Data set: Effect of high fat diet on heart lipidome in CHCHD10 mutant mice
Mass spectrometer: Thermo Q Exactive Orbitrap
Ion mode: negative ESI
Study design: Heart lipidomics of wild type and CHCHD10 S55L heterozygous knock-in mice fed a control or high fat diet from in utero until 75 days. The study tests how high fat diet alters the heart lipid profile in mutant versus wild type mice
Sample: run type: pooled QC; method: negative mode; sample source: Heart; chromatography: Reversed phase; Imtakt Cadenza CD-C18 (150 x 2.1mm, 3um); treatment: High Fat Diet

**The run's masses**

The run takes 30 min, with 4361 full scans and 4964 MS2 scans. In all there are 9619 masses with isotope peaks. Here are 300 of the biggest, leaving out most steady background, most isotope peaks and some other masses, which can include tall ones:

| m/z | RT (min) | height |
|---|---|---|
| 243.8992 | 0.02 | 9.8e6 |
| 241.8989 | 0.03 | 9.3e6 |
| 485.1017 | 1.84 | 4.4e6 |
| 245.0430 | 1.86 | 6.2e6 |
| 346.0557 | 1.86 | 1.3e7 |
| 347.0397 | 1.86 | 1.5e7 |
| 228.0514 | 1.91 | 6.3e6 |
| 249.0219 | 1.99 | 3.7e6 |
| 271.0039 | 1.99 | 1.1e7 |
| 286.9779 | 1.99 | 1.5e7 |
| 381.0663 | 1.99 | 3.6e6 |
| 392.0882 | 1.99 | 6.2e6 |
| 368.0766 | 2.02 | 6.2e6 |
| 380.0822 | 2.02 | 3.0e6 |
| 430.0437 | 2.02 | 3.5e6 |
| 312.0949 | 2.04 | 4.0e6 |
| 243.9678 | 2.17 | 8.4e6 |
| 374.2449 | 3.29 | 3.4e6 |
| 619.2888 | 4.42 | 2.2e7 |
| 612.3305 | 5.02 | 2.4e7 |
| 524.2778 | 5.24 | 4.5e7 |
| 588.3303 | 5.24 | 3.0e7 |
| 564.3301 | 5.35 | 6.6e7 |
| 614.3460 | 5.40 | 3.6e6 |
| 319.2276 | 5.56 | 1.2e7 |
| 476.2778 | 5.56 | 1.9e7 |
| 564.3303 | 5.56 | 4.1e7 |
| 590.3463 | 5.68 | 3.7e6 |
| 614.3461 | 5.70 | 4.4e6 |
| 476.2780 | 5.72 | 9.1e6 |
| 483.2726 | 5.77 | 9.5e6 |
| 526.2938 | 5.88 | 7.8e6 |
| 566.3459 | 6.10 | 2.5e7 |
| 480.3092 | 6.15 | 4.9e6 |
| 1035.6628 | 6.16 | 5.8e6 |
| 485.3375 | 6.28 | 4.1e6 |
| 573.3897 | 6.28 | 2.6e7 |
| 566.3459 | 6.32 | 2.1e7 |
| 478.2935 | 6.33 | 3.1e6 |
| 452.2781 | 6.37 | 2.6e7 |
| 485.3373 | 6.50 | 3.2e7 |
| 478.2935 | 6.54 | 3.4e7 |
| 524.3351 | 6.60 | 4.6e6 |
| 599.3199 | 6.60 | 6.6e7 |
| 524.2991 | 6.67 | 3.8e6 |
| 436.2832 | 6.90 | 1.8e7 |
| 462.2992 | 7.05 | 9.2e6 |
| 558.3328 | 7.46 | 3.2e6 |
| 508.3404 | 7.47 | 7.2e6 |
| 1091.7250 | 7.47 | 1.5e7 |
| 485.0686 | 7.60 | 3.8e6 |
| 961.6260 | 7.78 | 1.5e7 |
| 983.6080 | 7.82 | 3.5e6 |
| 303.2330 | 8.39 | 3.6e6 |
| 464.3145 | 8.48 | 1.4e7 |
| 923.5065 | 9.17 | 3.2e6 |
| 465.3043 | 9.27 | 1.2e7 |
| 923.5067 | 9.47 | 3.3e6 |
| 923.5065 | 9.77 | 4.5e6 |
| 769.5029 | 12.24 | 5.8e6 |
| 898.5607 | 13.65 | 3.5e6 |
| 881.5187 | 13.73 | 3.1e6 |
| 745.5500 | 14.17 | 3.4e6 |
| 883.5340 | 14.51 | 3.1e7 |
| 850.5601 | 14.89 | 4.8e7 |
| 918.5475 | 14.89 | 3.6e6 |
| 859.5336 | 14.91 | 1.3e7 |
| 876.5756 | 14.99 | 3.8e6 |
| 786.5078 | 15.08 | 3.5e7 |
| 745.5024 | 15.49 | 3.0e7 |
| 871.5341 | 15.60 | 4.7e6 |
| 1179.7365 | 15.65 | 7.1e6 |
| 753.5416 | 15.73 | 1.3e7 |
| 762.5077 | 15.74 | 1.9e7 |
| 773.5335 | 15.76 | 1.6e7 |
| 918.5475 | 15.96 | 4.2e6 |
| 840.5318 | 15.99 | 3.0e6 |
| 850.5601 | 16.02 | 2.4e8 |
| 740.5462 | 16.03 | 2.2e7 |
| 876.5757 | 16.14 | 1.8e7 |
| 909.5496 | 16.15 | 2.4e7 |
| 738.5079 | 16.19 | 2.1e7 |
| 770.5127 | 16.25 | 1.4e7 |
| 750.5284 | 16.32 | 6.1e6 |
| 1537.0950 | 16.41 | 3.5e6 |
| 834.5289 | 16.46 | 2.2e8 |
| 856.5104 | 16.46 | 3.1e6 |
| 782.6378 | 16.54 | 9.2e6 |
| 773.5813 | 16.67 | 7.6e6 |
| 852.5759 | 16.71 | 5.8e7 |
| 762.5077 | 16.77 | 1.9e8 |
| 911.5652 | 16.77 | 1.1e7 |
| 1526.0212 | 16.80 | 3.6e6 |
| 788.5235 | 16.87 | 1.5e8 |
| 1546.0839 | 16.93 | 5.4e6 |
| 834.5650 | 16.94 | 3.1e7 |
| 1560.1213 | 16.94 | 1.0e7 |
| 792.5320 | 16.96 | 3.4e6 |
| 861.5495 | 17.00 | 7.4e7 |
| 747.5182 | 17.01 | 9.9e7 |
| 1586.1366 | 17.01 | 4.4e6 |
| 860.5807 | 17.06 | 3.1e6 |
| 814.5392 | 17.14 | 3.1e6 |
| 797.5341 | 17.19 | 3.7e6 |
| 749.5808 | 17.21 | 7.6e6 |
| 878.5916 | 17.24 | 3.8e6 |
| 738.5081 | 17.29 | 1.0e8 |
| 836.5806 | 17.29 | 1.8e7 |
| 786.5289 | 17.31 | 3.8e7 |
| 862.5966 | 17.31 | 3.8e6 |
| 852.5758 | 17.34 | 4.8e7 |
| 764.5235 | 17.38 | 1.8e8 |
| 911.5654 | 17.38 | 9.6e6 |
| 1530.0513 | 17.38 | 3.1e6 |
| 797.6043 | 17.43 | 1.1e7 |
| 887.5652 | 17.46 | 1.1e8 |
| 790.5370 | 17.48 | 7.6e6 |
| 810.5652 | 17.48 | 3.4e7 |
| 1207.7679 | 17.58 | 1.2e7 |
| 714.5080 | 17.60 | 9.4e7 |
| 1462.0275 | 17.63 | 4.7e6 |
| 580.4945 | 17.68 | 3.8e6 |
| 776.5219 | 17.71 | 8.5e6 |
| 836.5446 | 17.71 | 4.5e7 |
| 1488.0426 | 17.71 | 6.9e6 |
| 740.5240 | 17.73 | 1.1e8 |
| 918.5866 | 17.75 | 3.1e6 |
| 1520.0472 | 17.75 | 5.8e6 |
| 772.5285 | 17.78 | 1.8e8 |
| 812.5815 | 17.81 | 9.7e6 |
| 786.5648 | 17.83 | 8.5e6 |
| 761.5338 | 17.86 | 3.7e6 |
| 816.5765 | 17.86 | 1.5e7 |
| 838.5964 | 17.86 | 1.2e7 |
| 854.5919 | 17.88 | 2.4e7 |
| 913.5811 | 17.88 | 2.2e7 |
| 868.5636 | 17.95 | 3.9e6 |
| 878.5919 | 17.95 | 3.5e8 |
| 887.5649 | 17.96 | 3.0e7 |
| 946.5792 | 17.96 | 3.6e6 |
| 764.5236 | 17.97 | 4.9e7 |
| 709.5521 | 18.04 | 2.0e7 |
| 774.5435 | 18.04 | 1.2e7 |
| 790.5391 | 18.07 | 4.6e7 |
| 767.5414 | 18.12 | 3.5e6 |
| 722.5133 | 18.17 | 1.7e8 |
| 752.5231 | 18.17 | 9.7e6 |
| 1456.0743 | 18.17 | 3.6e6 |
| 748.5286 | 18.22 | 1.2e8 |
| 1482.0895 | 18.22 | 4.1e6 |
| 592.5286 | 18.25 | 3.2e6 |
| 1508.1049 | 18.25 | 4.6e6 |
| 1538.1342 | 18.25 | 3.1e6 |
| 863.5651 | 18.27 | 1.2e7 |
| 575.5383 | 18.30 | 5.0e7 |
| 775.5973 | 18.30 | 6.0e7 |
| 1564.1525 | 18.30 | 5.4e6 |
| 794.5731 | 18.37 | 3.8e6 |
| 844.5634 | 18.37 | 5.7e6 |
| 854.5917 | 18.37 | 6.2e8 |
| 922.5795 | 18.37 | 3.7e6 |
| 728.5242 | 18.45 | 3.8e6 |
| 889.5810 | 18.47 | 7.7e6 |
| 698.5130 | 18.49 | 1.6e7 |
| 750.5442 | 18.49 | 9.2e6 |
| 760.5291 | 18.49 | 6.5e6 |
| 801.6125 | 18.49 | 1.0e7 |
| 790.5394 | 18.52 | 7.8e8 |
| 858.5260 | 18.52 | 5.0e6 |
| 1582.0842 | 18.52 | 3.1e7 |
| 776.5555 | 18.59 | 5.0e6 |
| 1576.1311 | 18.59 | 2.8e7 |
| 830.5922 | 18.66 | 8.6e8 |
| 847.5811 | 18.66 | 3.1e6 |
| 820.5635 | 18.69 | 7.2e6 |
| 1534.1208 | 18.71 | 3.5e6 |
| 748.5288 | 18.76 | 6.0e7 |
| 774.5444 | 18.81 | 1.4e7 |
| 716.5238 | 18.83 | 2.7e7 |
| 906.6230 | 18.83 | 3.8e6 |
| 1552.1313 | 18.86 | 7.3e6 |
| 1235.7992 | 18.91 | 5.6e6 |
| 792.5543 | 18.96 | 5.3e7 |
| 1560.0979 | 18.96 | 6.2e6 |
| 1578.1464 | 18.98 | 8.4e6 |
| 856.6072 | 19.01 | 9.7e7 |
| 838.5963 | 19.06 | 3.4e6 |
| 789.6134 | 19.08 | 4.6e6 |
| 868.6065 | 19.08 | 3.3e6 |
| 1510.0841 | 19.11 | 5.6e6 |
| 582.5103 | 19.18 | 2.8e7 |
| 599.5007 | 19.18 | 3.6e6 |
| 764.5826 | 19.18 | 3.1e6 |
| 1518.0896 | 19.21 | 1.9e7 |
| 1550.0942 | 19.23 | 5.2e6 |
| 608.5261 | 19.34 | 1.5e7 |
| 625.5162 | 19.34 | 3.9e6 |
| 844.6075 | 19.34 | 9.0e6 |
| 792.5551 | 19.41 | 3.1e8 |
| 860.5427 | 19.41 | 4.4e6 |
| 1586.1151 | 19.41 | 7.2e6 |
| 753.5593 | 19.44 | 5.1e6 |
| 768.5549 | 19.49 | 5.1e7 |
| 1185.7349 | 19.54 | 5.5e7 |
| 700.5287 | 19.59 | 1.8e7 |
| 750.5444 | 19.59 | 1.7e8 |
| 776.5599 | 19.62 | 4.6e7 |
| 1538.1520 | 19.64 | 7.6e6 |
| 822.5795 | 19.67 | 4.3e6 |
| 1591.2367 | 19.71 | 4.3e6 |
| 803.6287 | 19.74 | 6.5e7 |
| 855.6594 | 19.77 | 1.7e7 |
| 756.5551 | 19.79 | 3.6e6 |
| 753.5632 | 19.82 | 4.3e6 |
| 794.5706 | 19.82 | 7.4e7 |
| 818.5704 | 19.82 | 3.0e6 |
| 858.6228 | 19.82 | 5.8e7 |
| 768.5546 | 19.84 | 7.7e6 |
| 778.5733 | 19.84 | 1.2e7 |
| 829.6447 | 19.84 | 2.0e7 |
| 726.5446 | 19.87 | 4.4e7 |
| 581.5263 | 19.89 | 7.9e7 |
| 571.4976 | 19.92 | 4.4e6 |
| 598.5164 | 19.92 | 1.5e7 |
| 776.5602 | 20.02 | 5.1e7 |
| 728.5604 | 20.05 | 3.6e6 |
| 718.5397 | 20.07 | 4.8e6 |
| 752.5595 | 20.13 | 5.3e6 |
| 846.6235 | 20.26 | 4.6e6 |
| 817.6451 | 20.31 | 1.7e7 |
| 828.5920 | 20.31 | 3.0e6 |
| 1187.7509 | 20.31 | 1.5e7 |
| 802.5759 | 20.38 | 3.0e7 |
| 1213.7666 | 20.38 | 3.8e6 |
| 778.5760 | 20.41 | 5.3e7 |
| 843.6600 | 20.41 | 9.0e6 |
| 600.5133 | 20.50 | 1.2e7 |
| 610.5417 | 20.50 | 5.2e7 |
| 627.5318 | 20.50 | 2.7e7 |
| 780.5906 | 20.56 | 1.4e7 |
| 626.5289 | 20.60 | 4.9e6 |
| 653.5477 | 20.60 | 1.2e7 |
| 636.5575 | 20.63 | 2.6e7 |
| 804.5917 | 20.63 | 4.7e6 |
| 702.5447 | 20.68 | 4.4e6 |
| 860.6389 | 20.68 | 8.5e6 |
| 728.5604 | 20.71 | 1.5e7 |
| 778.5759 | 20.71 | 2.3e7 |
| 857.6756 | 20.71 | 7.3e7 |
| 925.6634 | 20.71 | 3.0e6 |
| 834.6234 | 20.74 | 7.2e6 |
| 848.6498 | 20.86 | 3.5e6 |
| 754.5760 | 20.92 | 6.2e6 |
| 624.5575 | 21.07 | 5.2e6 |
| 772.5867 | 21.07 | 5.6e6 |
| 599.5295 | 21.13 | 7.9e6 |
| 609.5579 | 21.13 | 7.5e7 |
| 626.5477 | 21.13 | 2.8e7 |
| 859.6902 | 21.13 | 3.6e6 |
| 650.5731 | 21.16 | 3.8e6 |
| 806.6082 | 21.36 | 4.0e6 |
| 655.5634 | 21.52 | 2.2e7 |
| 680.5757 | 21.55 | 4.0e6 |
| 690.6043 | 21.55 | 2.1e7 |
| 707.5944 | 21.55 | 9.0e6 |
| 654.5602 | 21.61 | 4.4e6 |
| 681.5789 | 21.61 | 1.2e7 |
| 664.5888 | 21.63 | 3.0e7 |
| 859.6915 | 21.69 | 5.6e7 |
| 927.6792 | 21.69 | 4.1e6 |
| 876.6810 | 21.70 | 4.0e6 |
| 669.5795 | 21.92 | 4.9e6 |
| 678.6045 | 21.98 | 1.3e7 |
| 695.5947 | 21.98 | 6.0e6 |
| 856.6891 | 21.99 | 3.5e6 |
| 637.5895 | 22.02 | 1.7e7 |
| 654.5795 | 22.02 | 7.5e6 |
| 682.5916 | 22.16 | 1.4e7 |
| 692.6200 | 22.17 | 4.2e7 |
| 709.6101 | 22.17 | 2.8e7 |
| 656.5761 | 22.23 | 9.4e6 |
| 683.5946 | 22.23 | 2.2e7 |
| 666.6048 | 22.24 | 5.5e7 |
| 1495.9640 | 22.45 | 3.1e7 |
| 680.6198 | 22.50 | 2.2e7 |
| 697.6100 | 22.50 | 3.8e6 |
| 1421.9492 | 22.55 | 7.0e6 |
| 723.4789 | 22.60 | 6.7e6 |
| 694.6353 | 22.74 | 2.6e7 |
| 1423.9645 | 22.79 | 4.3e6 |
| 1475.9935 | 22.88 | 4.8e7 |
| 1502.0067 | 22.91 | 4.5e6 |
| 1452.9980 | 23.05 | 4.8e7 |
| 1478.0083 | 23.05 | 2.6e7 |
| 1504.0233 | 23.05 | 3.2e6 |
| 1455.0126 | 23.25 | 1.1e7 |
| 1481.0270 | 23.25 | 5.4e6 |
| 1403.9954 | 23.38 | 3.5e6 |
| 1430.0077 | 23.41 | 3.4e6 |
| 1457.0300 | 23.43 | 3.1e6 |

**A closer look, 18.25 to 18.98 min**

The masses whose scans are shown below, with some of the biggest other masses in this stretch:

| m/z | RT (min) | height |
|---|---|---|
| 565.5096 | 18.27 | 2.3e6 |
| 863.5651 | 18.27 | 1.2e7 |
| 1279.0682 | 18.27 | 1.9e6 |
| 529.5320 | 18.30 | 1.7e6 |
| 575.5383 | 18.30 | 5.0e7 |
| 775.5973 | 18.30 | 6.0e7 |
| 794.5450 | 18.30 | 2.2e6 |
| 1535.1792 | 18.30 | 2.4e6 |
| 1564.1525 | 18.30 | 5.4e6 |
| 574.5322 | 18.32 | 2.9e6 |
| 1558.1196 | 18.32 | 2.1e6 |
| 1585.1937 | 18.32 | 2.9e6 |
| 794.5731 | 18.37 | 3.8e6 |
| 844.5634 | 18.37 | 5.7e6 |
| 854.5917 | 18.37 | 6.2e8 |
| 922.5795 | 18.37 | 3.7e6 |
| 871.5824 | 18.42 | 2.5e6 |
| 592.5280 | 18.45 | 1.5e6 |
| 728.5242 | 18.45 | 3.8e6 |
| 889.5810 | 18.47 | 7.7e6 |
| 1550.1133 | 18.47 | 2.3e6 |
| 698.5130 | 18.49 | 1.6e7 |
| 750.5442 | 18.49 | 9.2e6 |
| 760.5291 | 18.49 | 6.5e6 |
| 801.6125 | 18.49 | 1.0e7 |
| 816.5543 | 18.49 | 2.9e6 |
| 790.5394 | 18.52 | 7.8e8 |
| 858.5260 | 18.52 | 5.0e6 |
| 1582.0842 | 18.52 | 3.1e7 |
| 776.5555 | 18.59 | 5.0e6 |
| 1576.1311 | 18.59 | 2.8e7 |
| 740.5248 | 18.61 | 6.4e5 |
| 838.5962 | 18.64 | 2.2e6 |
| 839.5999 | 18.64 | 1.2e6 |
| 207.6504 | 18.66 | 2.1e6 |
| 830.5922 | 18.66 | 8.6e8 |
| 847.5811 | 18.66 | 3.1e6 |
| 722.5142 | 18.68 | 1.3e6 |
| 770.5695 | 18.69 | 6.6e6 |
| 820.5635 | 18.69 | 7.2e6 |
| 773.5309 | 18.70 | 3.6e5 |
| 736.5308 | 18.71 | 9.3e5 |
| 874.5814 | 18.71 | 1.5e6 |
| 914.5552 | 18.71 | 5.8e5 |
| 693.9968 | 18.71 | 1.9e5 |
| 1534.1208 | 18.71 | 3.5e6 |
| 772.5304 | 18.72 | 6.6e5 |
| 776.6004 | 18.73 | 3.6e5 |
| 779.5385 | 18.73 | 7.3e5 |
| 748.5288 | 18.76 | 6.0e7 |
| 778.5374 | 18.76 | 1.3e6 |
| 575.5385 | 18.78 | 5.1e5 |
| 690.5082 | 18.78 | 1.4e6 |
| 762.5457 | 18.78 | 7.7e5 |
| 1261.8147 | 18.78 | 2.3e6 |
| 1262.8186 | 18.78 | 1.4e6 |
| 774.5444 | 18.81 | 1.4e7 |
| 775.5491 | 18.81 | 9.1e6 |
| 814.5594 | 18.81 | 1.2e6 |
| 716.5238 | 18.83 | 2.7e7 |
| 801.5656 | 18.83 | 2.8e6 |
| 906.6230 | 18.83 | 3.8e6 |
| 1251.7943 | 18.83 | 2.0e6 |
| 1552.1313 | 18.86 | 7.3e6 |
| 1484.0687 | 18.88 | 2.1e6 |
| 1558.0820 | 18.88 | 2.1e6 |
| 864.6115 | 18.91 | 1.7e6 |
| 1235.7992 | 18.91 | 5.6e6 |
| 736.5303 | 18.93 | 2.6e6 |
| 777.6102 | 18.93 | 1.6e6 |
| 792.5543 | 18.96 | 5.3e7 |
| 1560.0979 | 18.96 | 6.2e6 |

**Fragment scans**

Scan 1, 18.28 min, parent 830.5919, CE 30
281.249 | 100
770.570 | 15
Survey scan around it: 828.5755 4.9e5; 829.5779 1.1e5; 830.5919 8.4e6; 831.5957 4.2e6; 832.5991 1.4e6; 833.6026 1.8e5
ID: PC 18:1_18:1, C44H84NO8P, [M+HCOO]-; phosphatidylcholine by its class-specific fragments.
Fragment ions: 281.249 C18H33O2-; 770.570 C43H81NO8P-

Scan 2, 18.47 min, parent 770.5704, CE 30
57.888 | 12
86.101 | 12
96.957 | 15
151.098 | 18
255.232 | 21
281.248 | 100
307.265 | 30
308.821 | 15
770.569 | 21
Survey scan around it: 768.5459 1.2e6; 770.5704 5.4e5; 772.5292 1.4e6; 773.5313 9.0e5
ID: Elutes with scan 1, which has this ion among its fragments, so it may be a piece formed before the scan. From this scan alone: Best ion formula, uncertain: C43H81NO8P-. (p = 0.86). Likely class: Glycerophospholipids.
Chance of each structure for C43H82NO8P [M-H]-: 0.09 CCCCCCCCCCCC=CCCCCC(=O)OC(COC=CCCCCCCCCCCCC)COP(=O)(O)OCCNC(=O)CCCCC; 0.05 CCCCCCCCC=CCCCCCCCC(=O)OC(COC=CCCCCCCCCCCCC)COP(=O)(O)OCCNC(=O)CCCCC; 0.05 CCCCCCC=CCCCCCCCCCC(=O)OC(COC=CCCCCCCCCCCCC)COP(=O)(O)OCCNC(=O)CCCCC; 0.81 none of these
Fragment ions: 151.098 C6H15O4-; 255.232 C16H31O2-; 281.248 C18H33O2-; 307.265 C20H35O2-; 770.569 C43H81NO8P- (precursor)

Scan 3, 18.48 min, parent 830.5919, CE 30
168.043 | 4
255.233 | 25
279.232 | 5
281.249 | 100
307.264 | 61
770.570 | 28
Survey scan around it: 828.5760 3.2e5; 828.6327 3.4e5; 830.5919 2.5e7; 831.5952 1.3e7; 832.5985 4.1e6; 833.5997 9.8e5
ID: Fragments are those of a phosphatidylcholine. Mass fits PC 18:1_18:1, C44H84NO8P, as [M+HCOO]-.
Fragment ions: 168.043 C4H11NO4P-; 255.233 C16H31O2-; 279.232 C18H31O2-; 281.249 C18H33O2-; 307.264 C20H35O2-; 770.570 C43H81NO8P-

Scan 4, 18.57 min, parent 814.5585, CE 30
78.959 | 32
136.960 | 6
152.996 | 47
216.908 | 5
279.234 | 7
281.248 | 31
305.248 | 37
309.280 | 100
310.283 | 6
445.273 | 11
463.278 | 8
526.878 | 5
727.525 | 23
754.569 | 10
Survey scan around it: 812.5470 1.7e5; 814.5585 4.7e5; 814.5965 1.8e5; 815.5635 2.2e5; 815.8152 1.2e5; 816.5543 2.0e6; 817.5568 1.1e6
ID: Level 3: PS 18:1_20:1 | C44H82NO10P | [M-H]-.
Fragment ions: 78.959 O3P-; 152.996 C3H6O5P-; 281.248 C18H33O2-; 305.248 C20H33O2-; 309.280 C20H37O2-; 445.273 C23H42O6P-

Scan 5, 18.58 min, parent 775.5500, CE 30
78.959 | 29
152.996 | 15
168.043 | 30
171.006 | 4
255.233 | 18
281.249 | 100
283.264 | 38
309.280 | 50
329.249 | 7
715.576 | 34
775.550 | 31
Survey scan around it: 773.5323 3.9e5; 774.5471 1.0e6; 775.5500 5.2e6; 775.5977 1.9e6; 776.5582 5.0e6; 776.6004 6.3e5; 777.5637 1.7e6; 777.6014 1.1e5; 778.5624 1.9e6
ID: [M-H]- of PG 36:1, C42H81O10P (rule-based lipid annotation).
Fragment ions: 78.959 O3P-; 152.996 C3H6O5P-; 168.043 C8H8O4-•; 171.006 C3H8O6P-; 255.233 C16H31O2-; 281.249 C18H33O2-; 283.264 C18H35O2-; 309.280 C20H37O2-; 329.249 C22H33O2-; 775.550 C42H80O10P- (precursor)

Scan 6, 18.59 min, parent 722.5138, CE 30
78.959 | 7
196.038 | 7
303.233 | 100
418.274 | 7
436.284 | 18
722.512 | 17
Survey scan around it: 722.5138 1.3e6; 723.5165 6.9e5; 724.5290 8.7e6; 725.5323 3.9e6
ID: Likely formula C41H74NO7P ([M-H]-, ion C41H73NO7P-). (p = 1.00). Likely class: Glycerophospholipids.
Fragment ions: 78.959 O3P-; 196.038 C5H11NO5P-; 303.233 C20H31O2-; 418.274 C21H41NO5P-; 436.284 C21H43NO6P-; 722.512 C41H73NO7P- (precursor)

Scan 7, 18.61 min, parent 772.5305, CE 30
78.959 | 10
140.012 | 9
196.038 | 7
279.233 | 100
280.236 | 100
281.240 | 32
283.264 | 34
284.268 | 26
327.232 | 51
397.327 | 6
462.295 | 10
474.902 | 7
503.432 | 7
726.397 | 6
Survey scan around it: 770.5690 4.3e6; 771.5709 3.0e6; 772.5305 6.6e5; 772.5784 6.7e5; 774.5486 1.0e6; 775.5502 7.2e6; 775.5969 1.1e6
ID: Best ion formula, uncertain: C45H75NO7P-. (p = 0.77) Likely class: Glycerophospholipids. The spectrum may be mixed.
Fragment ions: 78.959 O3P-; 140.012 C2H7NO4P-; 196.038 C5H11NO5P-; 279.233 C18H31O2-; 283.264 C18H35O2-; 327.232 C22H31O2-

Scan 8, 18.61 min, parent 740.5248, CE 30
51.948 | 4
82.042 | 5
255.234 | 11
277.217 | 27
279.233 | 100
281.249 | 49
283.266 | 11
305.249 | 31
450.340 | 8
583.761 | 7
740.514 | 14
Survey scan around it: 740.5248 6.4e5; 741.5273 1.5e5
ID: A weak lead: PE 36:3, C41H76NO8P, [M-H]-. (p = 0.51).
Fragment ions: 255.234 C16H31O2-; 277.217 C18H29O2-; 279.233 C18H31O2-; 281.249 C18H33O2-; 305.249 C20H33O2-

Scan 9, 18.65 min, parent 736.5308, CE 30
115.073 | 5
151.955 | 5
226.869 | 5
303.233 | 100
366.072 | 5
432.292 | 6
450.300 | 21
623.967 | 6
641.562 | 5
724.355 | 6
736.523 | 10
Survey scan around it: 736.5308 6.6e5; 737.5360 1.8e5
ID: Best ion formula, uncertain: C42H75NO7P-.
Fragment ions: 303.233 C20H31O2-; 450.300 C22H45NO6P-; 736.523 C42H75NO7P- (precursor)

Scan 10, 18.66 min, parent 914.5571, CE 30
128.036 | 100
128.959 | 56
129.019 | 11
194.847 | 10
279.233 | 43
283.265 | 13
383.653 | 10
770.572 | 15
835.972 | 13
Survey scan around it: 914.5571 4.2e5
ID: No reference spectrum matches. Formula: undetermined.

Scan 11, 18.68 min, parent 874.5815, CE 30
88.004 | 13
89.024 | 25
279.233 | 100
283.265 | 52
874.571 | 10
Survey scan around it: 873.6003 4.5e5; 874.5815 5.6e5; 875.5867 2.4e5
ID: Probably PS 38:2, C44H82NO10P, as [M+CH3COO]-. This ion alone may not settle the call. (p = 0.80).
Fragment ions: 88.004 C2H2NO3-; 89.024 C3H5O3-; 279.233 C18H31O2-; 283.265 C18H35O2-; 874.571 C46H85NO12P- (precursor)

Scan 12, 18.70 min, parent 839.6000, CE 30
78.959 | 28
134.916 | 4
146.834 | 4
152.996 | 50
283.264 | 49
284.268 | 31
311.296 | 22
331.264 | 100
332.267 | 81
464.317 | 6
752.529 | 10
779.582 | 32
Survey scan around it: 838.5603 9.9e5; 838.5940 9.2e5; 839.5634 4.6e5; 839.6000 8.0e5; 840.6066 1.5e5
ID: Probably PC O-38:5, C46H84NO7P, as [M+HCOO]-. The selected precursor is its M+1 isotope peak. (p = 0.76)

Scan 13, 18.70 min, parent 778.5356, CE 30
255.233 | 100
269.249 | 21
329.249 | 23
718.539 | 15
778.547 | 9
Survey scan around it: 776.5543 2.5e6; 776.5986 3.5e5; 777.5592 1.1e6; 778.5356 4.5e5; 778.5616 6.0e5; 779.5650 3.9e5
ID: Likely formula C44H78NO8P ([M-H]-, ion C44H77NO8P-). (p = 0.97) Likely class: Glycerophospholipids. The spectrum may be mixed.
Chance of each structure for C44H78NO8P [M-H]-: 0.11 PE-NMe(16:0/22:5(4Z,7Z,10Z,13Z,16Z)), CCCCCC=CCC=CCC=CCC=CCC=CCCC(=O)OC(COC(=O)CCCCCCCCCCCCCCC)COP(=O)(O)OCCNC; 0.07 PE-NMe(22:5(4Z,7Z,10Z,13Z,16Z)/16:0), CCCCCC=CCC=CCC=CCC=CCC=CCCC(=O)OCC(COP(=O)(O)OCCNC)OC(=O)CCCCCCCCCCCCCCC; 0.82 none of these
Fragment ions: 255.233 C16H31O2-; 269.249 C17H33O2-; 329.249 C22H33O2-; 778.547 C44H77NO8P- (precursor)

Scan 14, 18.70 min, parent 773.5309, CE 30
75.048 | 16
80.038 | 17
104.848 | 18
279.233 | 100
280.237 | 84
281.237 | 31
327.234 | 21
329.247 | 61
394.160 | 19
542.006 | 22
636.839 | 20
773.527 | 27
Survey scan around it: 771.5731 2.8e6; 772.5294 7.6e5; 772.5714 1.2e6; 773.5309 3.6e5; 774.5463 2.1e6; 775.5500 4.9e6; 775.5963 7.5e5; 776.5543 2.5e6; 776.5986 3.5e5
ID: Best ion formula, uncertain: C45H75NO7P-. The selected precursor is its M+1 isotope peak.

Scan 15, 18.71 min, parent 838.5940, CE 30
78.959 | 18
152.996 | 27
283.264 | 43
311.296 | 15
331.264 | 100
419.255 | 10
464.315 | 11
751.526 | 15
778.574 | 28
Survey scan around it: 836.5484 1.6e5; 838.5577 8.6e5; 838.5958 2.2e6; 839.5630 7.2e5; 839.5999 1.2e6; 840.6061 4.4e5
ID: Likely formula C46H84NO7P ([M+HCOO]-, ion C47H85NO9P-). (p = 0.79). Likely class: Glycerophospholipids.
Fragment ions: 78.959 O3P-; 152.996 C3H6O5P-; 283.264 C18H35O2-; 311.296 C20H39O2-; 331.264 C22H35O2-; 464.315 C23H47NO6P-; 751.526 C43H76O8P-; 778.574 C45H81NO7P-

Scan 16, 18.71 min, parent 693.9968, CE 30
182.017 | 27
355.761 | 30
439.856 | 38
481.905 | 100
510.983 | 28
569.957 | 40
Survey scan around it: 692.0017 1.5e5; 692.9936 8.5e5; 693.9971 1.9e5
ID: Likely inorganic or metal-containing ion. (p = 0.65)

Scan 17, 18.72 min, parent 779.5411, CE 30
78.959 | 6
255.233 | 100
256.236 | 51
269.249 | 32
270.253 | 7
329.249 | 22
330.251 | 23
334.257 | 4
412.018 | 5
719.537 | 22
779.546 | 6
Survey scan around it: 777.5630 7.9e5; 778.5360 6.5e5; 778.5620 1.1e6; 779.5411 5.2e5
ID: [M-H]- of C44H78NO8P; a weak lead is PE-NMe(18:0/20:5(5Z,8Z,11Z,14Z,17Z)), CCC=CCC=CCC=CCC=CCC=CCCCC(=O)OC(COC(=O)CCCCCCCCCCCCCCCCC)COP(=O)(O)OCCNC or something close to it. (p = 0.51) Likely class: Glycerophospholipids. The selected precursor is its M+1 isotope peak.

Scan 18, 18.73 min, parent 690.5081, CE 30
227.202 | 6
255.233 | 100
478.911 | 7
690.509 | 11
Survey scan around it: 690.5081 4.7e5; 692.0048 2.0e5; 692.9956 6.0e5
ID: Likely formula C37H74NO8P ([M-H]-, ion C37H73NO8P-). (p = 0.99). Likely class: Glycerophospholipids.
Fragment ions: 227.202 C14H27O2-; 255.233 C16H31O2-; 690.509 C37H73NO8P- (precursor)

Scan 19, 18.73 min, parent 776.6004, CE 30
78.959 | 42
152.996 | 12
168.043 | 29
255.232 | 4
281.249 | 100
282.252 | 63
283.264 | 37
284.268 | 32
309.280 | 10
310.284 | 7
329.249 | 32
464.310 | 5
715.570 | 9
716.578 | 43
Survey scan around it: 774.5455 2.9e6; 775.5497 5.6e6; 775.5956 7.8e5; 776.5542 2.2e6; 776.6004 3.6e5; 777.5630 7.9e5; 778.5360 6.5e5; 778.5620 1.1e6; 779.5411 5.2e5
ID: Probably SM 36:1;O2, C41H83N2O6P, as [M+HCOO]-. The selected precursor is its M+1 isotope peak. (p = 0.73) The spectrum may be mixed.

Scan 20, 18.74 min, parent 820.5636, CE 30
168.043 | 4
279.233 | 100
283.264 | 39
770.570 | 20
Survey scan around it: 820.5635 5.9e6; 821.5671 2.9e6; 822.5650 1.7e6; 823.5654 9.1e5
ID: This mass peaks at the same time as that of scan 1, and the two masses fit one molecule, C44H84NO8P, as [M+HCOO]- there and [M+Cl]- here. A weak lead: PC 36:2, C44H84NO8P, [M+Cl]-. (p = 0.67).
Fragment ions: 279.233 C18H31O2-; 283.264 C18H35O2-

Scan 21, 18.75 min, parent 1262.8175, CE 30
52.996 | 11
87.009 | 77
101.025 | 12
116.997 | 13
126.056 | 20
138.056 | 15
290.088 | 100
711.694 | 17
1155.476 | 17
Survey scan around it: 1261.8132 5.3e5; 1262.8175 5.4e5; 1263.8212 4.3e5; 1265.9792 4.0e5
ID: Likely formula C65H118N2O21 ([M-H]-, ion C65H117N2O21-). The selected precursor is its M+1 isotope peak. (p = 0.75)

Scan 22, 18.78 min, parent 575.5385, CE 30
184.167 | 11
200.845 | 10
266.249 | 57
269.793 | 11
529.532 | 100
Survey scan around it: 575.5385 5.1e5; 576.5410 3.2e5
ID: Likely inorganic or metal-containing ion. (p = 0.65)

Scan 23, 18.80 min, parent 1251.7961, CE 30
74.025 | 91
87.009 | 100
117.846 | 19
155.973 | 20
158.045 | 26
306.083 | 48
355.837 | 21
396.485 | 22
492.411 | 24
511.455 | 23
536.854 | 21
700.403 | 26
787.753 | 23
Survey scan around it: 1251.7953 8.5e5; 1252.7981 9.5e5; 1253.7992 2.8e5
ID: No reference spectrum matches. Formula: undetermined.

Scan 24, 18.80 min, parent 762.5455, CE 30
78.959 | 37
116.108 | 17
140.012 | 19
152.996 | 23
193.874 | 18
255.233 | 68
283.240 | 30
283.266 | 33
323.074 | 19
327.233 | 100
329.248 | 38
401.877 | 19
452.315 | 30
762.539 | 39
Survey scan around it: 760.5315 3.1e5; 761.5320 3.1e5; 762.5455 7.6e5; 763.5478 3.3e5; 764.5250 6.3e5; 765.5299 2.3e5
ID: Likely formula C44H78NO7P ([M-H]-, ion C44H77NO7P-). (p = 0.85). Likely class: Glycerophospholipids.
Fragment ions: 78.959 O3P-; 116.108 C6H14NO-; 140.012 C2H7NO4P-; 152.996 C3H6O5P-; 255.233 C16H31O2-; 327.233 C22H31O2-; 329.248 C22H33O2-; 452.315 C22H47NO6P-; 762.539 C44H77NO7P- (precursor)

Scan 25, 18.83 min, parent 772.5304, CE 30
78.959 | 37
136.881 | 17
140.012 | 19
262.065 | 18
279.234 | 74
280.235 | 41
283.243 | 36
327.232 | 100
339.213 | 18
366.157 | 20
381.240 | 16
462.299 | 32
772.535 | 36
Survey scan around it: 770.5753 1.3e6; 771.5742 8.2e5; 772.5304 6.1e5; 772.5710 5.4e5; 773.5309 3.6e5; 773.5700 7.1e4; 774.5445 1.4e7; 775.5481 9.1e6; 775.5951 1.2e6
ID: Probably PE O-40:8, C45H76NO7P, as [M-H]-. (p = 0.74).
Fragment ions: 78.959 O3P-; 140.012 C2H7NO4P-; 262.065 C13H13NO3P-; 283.243 C21H31-; 327.232 C22H31O2-; 339.213 C26H27-; 381.240 C18H38O6P-; 462.299 C23H45NO6P-; 772.535 C45H75NO7P- (precursor)

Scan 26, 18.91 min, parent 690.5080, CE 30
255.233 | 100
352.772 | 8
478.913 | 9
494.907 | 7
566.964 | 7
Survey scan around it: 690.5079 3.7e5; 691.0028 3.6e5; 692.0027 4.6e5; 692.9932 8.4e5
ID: Likely formula C37H74NO8P ([M-H]-, ion C37H73NO8P-). (p = 0.99). Likely class: Glycerophospholipids.
Fragment ions: 255.233 C16H31O2-

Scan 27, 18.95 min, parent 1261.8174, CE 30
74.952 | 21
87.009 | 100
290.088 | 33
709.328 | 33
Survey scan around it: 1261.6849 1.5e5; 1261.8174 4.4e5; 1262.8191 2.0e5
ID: [M-H]- of C65H118N2O21; a weak lead is GM3 d18:1/24:1, CCCCCCCCC=CCCCCCCCCCCCCCC(=O)NC(COC1OC(CO)C(OC2OC(CO)C(O)C(OC3(C(=O)O)CC(O)C(NC(C)=O)C(C(O)C(O)CO)O3)C2O)C(O)C1O)C(O)C=CCCCCCCCCCCCCC or something close to it. (p = 0.52).
Fragment ions: 87.009 C3H3O3-; 290.088 C11H16NO8-

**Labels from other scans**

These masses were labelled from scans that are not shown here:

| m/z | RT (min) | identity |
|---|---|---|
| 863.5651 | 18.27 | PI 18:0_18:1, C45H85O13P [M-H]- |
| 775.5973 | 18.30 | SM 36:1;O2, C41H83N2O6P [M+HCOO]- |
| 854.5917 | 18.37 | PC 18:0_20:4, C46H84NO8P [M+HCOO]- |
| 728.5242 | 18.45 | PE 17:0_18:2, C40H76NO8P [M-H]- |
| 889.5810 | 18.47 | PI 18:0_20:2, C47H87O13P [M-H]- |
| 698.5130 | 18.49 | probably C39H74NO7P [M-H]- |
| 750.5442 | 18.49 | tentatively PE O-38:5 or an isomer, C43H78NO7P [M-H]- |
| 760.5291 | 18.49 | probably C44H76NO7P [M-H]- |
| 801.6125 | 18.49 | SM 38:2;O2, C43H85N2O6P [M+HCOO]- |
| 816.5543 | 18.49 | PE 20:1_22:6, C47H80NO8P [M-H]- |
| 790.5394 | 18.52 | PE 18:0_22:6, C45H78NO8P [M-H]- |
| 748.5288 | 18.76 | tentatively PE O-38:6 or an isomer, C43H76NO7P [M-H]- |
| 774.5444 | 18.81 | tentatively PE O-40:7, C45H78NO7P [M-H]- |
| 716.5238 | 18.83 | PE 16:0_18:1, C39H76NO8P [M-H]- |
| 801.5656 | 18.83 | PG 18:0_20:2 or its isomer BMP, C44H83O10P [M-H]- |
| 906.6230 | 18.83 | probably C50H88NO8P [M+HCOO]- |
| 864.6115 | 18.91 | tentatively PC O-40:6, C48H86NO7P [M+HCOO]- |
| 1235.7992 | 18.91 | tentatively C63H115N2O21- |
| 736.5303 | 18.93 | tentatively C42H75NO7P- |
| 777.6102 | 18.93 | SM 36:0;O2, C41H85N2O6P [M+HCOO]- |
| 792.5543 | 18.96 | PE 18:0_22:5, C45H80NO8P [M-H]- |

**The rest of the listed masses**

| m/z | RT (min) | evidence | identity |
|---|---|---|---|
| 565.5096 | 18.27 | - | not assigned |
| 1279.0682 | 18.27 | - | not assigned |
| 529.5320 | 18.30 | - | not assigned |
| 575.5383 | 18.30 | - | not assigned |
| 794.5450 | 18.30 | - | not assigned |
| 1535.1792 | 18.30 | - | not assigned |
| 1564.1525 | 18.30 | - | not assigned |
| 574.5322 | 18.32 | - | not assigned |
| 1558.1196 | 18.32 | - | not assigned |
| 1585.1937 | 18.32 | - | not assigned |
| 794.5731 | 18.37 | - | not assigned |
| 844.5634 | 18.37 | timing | probably [M+Cl]- of the molecule that gives 854.5917 (PC 18:0_20:4) |
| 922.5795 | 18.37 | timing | probably [M+HCOO+HCOONa]- of the molecule that gives 854.5917 (PC 18:0_20:4) |
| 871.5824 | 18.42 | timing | probably [M+NO3]- of the molecule that gives 854.5917 (PC 18:0_20:4) |
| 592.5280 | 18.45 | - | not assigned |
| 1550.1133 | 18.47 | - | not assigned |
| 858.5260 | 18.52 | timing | probably [M-H+HCOONa]- of the molecule that gives 790.5394 (PE 18:0_22:6) |
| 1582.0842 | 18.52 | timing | probably [2M-H]- of the molecule that gives 790.5394 (PE 18:0_22:6) |
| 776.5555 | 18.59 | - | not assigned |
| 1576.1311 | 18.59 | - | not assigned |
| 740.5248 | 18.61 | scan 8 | tentatively PE 36:3, C41H76NO8P [M-H]- |
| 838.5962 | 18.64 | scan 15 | probably C46H84NO7P [M+HCOO]- |
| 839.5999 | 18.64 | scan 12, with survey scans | probably an isotope peak of 838.5962 |
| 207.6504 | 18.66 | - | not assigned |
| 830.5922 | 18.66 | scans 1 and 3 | PC 18:1_18:1, C44H84NO8P [M+HCOO]- |
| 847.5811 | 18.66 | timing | probably [M+NO3]- of the molecule that gives 830.5922 (PC 18:1_18:1) |
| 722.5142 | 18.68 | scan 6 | probably C41H74NO7P [M-H]- |
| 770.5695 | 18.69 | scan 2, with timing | C43H81NO8P-, probably an in-source fragment of the molecule that gives 830.5922 (PC 18:1_18:1) |
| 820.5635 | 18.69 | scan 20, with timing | probably [M+Cl]- of the molecule that gives 830.5922 (PC 18:1_18:1) |
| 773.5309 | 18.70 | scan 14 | perhaps an isotope peak of C45H75NO7P- |
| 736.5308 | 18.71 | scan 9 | tentatively C42H75NO7P- |
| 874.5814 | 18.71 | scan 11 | likely PS 38:2, C44H82NO10P [M+CH3COO]- |
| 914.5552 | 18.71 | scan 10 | not assigned |
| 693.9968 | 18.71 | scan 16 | probably an inorganic or metal-containing ion |
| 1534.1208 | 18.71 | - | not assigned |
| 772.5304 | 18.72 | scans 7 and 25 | likely PE O-40:8, C45H76NO7P [M-H]- |
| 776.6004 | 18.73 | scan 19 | perhaps an isotope peak of C42H84N2O8P- |
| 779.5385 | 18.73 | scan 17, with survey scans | probably an isotope peak of 778.5374 |
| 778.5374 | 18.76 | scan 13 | probably C44H78NO8P [M-H]- (the spectrum may be mixed) |
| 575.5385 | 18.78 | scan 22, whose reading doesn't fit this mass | not assigned |
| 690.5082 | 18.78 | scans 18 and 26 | probably C37H74NO8P [M-H]- |
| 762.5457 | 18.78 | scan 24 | probably C44H78NO7P [M-H]- |
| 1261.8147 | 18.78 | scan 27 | tentatively GM3 d18:1/24:1 or an isomer, C65H118N2O21 [M-H]- |
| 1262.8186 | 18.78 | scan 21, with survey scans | probably an isotope peak of 1261.8147 |
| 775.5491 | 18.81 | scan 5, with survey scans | probably an isotope peak of 774.5444, and not the ion that its scan alone suggests |
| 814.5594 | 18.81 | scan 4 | PS 18:1_20:1, C44H82NO10P [M-H]- |
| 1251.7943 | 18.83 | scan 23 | not assigned |
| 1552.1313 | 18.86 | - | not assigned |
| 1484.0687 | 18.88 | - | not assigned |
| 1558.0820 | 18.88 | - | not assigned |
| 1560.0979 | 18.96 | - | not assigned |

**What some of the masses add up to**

- At 18.37 min, 4 masses probably come from one molecule, PC 18:0_20:4 (C46H84NO8P): 854.5917 [M+HCOO]-, 844.5634 [M+Cl]-, 871.5824 [M+NO3]- and 922.5795 [M+HCOO+HCOONa]-.
- At 18.52 min, 3 masses probably come from one molecule, PE 18:0_22:6 (C45H78NO8P): 790.5394 [M-H]-, 858.5260 [M-H+HCOONa]- and 1582.0842 [2M-H]-.
- At 18.66 min, 4 masses probably come from one molecule, PC 18:1_18:1 (C44H84NO8P): 830.5922 [M+HCOO]-, 820.5635 [M+Cl]-, 847.5811 [M+NO3]- and 770.5695 fragment.